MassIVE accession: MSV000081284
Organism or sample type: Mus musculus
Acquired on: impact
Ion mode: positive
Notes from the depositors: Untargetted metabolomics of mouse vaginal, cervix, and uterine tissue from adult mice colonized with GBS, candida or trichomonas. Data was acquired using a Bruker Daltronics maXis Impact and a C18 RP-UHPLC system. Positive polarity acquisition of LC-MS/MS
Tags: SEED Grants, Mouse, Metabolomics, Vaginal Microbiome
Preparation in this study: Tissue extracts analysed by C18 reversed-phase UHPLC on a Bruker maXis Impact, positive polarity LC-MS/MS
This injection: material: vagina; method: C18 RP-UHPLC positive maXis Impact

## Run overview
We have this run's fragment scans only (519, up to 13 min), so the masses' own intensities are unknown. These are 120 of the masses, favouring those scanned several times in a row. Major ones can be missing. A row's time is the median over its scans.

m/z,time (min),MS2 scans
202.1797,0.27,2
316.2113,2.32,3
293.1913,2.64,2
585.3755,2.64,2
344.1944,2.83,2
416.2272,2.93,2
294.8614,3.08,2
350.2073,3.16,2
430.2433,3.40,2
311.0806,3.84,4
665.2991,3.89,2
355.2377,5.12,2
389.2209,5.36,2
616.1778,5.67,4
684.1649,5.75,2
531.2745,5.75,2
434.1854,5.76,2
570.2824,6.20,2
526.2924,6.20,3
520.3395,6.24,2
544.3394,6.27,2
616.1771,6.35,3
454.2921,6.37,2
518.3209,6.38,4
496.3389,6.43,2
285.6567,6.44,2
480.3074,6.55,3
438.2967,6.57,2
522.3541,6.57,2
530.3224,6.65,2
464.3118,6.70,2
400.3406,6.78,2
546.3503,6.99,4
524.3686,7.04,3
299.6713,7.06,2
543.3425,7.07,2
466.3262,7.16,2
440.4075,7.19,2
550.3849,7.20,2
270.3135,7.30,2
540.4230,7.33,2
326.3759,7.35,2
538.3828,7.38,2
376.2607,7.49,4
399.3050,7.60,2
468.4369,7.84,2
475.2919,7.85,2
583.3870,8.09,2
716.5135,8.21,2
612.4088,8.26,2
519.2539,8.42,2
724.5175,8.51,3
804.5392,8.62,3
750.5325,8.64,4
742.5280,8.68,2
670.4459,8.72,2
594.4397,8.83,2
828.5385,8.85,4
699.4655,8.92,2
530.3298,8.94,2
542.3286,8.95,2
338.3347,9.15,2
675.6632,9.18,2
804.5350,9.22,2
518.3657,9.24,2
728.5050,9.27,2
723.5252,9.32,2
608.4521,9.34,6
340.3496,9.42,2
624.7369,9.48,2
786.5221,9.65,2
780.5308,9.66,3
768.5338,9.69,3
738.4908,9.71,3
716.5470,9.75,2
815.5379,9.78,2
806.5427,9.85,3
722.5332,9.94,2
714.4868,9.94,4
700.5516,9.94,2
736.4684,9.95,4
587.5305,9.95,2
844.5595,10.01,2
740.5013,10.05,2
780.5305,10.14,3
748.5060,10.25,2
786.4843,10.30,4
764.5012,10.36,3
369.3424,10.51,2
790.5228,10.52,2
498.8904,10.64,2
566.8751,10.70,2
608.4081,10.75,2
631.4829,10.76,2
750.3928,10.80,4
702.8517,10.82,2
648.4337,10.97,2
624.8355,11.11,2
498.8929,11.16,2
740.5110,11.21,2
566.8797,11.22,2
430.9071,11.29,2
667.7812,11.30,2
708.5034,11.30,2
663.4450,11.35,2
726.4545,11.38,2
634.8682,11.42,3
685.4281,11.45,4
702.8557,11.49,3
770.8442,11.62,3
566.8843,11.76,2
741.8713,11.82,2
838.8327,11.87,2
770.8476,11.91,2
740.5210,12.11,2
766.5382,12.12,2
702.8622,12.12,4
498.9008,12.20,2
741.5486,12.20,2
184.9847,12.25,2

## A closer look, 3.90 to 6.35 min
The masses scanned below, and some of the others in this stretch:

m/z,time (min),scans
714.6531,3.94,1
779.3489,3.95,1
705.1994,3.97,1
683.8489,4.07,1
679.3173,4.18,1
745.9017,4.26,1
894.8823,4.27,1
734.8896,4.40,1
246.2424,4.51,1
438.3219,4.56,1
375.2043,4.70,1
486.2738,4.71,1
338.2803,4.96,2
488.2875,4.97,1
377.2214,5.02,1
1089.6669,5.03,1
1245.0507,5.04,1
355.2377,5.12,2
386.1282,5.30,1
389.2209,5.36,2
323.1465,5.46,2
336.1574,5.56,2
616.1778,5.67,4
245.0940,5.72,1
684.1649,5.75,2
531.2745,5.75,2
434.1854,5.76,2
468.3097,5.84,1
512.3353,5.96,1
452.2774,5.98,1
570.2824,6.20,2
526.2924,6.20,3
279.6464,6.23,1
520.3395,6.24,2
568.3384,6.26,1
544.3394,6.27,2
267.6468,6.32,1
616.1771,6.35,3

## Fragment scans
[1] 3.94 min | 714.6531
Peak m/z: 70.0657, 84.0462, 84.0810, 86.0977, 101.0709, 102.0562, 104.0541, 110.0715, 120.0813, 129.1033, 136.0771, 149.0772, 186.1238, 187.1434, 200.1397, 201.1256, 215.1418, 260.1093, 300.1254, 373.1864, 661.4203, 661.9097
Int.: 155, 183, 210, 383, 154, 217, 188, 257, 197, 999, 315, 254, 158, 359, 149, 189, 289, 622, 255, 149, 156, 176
By mass alone: 120.0813 C8H10N+, 101.0709 C4H9N2O+, 84.0810 C5H10N+, 70.0657 C4H8N+. No formula scored well. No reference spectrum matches.

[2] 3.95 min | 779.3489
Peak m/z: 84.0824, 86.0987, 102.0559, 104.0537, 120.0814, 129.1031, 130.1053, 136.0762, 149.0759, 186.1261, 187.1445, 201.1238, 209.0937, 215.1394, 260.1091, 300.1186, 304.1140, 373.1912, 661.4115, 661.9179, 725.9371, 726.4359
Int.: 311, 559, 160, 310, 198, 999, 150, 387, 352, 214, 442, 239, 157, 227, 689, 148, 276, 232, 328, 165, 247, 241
By mass alone: 136.0762 C8H10NO+, 120.0814 C8H10N+. No formula scored well. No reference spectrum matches.

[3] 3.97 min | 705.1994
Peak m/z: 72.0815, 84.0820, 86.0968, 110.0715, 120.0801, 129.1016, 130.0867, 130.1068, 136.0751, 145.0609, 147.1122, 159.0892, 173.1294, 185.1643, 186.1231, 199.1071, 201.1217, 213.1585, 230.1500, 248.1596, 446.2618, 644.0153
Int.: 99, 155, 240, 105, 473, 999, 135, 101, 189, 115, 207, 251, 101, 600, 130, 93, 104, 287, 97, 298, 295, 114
By mass alone: 130.0867 C6H12NO2+, 120.0801 C8H10N+, 86.0968 C5H12N+, 72.0815 C4H10N+. No formula scored well. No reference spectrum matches.

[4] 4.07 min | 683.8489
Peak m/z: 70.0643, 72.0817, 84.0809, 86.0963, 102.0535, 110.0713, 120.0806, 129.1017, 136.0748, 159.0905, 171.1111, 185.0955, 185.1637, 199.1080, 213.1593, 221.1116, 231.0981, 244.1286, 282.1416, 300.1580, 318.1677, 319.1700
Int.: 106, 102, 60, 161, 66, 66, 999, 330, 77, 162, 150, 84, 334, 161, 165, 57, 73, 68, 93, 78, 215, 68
By mass alone: 120.0806 C8H10N+, 102.0535 C4H8NO2+, 86.0963 C5H12N+, 72.0817 C4H10N+, 70.0643 C4H8N+. No formula scored well. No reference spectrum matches.

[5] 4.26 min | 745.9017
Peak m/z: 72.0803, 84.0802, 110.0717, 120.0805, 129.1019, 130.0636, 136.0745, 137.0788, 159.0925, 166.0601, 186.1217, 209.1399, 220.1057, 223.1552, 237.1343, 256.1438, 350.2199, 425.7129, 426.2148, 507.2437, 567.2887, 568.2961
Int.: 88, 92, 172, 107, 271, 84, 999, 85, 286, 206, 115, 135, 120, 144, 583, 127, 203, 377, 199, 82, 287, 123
By mass alone: 120.0805 C8H10N+, 84.0802 C5H10N+, 72.0803 C4H10N+. No formula scored well. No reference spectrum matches.

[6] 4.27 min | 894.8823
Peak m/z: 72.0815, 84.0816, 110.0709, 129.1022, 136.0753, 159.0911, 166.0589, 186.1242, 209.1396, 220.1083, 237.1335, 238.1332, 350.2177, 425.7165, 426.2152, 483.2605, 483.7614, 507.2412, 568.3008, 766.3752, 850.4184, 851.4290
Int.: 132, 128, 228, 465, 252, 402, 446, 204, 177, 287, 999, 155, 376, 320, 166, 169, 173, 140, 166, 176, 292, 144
By mass alone: 84.0816 C5H10N+, 72.0815 C4H10N+. No formula scored well. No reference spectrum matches.

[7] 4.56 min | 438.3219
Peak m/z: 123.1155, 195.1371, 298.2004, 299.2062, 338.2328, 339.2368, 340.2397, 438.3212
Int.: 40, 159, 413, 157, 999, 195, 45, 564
Ranked ion formulas (unconfirmed): C25H44NO5+ 0.48. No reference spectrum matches.

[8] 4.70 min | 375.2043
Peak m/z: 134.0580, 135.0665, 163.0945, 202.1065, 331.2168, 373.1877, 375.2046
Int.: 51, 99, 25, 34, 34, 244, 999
Ion formula probably C24H27N2O2+. This scan alone may not settle the call.

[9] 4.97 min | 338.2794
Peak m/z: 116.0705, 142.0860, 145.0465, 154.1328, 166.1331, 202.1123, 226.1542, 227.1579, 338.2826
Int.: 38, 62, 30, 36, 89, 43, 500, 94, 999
By mass alone: 154.1328 C8H16N3+, 116.0705 C5H10NO2+. Ranked ion formulas (unconfirmed): C19H36N3O2+ 0.57. The first would be C19H35N3O2 as [M+H]+. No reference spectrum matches.

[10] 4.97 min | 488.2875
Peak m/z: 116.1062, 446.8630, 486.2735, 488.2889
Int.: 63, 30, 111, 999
Ion formula probably C28H39N3NaO3+. This scan alone may not settle the call.

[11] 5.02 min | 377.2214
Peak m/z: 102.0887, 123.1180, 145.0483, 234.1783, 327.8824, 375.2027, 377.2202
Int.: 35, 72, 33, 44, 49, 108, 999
Ion formula probably C21H30FN2O3+. This scan alone may not settle the call.

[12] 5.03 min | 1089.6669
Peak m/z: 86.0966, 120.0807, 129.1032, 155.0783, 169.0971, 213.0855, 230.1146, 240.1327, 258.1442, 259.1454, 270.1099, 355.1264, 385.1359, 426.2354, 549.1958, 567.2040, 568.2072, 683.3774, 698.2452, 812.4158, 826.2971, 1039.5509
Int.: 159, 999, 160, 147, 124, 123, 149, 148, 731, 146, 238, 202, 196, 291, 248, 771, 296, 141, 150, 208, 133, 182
By mass alone: 120.0807 C8H10N+, 86.0966 C5H12N+. No formula scored well. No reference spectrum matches.

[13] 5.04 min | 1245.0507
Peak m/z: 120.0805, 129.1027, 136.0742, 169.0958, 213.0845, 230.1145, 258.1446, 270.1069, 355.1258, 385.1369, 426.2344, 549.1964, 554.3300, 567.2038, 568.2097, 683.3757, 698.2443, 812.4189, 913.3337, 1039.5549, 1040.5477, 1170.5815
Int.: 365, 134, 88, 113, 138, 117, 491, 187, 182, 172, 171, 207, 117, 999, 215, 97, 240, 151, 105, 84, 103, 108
By mass alone: 129.1027 C6H13N2O+, 120.0805 C8H10N+. No formula scored well. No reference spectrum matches.

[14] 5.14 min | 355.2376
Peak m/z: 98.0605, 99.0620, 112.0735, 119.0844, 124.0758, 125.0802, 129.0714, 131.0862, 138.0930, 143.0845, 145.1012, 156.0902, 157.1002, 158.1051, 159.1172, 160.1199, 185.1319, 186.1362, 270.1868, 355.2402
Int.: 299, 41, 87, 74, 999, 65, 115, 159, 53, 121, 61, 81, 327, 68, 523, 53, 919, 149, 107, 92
Ion formula probably C22H31N2O2+.

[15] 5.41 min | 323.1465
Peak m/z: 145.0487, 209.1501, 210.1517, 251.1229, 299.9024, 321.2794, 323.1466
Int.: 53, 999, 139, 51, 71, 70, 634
Ion formula probably C15H24NaO6+. This scan alone may not settle the call.

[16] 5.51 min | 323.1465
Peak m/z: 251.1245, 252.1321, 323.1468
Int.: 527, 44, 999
C15H24NaO6+; most likely C15H24O6 as [M+Na]+. No structure assigned.
Chance of each structure for C15H24O6 [M+Na]+:
0.14 2-[2-(2-prop-2-enoyloxypropoxy)propoxy]propyl prop-2-enoate, C=CC(=O)OCC(C)OCC(C)OCC(C)OC(=O)C=C
0.04 C=CC(=O)OC(C)COCC(C)OCC(C)OC(=O)C=C
0.82 something else

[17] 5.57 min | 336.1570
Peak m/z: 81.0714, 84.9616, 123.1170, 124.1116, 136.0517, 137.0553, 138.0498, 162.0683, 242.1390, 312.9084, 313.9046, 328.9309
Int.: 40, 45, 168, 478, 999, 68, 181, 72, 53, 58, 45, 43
By mass alone: 124.1116 C8H14N+, 123.1170 C9H15+. Ranked ion formulas (unconfirmed): C13H26N3O5S+ 0.09. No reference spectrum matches.

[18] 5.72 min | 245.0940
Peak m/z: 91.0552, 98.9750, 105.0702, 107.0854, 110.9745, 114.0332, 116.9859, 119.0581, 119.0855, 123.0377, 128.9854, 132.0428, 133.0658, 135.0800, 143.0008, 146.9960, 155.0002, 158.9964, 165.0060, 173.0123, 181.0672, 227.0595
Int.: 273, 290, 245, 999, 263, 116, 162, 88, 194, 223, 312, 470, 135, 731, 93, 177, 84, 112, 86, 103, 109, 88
By mass alone: 119.0855 C9H11+, 107.0854 C8H11+, 105.0702 C8H9+. No formula scored well. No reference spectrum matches.

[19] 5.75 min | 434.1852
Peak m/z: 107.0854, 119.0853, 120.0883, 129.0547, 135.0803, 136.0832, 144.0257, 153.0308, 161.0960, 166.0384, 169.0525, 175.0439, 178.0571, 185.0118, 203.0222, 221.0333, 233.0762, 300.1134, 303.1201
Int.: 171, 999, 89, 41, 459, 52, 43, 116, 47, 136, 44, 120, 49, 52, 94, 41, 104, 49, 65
By mass alone: 119.0853 C9H11+, 107.0854 C8H11+. No formula scored well. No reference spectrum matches.

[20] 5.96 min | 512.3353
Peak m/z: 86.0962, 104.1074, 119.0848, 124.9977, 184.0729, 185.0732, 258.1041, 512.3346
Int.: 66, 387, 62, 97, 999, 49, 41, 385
Assigned ions: 119.0848 C9H11+, 104.1074 C5H14NO+, 86.0962 C5H12N+. A weak lead: LPC 16:0;O, C24H50NO8P, [M+H]+.

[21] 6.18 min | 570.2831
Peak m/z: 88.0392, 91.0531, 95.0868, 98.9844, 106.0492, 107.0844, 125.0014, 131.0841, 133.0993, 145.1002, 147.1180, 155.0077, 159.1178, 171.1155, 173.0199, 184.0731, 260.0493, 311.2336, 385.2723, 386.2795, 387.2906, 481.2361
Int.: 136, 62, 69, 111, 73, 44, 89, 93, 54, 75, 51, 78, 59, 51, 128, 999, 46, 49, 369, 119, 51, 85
Peaks explained: 386.2795 C21H41NO3P+, 173.0199 C3H10O6P+, 88.0392 C3H6NO2+. Likely the lipid LPS 22:6 (C28H44NO9P, [M+H]+).

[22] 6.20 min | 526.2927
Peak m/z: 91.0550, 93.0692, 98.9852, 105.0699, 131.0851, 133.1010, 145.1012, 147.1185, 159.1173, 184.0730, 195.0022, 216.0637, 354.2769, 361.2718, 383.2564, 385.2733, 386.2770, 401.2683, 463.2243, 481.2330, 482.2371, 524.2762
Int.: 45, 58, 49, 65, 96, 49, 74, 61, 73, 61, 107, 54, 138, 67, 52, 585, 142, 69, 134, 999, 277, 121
Precursor loses C2H7N to 481.2330, C2H8NO4P to 385.2733. Peaks explained: 481.2330 C25H38O7P+, 463.2243 C25H36O6P+, 385.2733 C25H37O3+, 159.1173 C12H15+, 145.1012 C11H13+, 131.0851 C10H11+. Ion formula probably C27H45NO7P+. Likely class: Glycerophospholipids.

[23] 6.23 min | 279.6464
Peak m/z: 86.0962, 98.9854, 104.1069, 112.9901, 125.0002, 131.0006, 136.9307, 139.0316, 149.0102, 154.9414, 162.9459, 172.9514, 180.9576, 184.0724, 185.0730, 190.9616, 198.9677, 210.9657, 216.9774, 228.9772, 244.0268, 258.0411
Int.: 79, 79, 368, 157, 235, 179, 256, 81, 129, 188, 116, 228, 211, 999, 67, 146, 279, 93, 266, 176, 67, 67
No formula scored well. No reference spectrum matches.

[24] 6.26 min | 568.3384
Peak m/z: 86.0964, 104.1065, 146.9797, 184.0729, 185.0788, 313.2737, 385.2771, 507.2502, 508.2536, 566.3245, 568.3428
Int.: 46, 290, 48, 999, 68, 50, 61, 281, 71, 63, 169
Assigned product ions: 313.2737 C19H37O3+, 104.1065 C5H14NO+. Likely the lipid LPC 22:6 (C30H50NO7P, [M+H]+).

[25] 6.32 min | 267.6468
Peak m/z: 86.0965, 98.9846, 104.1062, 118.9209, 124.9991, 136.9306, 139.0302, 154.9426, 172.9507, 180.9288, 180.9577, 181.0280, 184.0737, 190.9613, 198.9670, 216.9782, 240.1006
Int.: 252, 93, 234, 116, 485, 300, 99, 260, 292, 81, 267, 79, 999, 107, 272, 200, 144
Reads as inorganic or metal-containing ion. This scan alone may not settle the call.

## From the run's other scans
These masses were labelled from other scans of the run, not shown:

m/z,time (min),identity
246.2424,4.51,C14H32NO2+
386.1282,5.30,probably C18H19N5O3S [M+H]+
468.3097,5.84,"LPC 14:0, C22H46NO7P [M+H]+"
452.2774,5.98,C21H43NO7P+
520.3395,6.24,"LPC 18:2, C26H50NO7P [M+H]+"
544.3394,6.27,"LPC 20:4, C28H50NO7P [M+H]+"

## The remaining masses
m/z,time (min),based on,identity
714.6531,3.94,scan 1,unknown
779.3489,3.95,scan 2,unknown
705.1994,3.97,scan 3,unknown
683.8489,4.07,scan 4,unknown
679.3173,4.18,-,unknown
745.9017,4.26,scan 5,unknown
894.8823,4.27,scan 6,unknown
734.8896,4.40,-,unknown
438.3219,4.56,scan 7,unknown
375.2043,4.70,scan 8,tentatively C24H27N2O2+
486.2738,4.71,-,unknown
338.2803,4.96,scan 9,unknown
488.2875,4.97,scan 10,tentatively C28H39N3NaO3+
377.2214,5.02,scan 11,tentatively C21H30FN2O3+
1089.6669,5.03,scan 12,unknown
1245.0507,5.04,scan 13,unknown
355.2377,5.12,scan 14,tentatively C22H31N2O2+
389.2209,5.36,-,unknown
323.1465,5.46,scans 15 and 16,probably C15H24O6 [M+Na]+
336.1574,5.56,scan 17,unknown
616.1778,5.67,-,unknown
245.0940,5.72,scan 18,unknown
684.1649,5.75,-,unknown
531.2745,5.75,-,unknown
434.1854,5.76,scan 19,unknown
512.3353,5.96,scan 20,"tentatively LPC 16:0;O, C24H50NO8P [M+H]+"
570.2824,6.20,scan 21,"likely LPS 22:6, C28H44NO9P [M+H]+"
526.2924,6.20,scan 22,tentatively C27H45NO7P+
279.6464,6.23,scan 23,unknown
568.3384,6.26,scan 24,"likely LPC 22:6, C30H50NO7P [M+H]+"
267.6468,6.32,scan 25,probably an inorganic or metal-containing ion
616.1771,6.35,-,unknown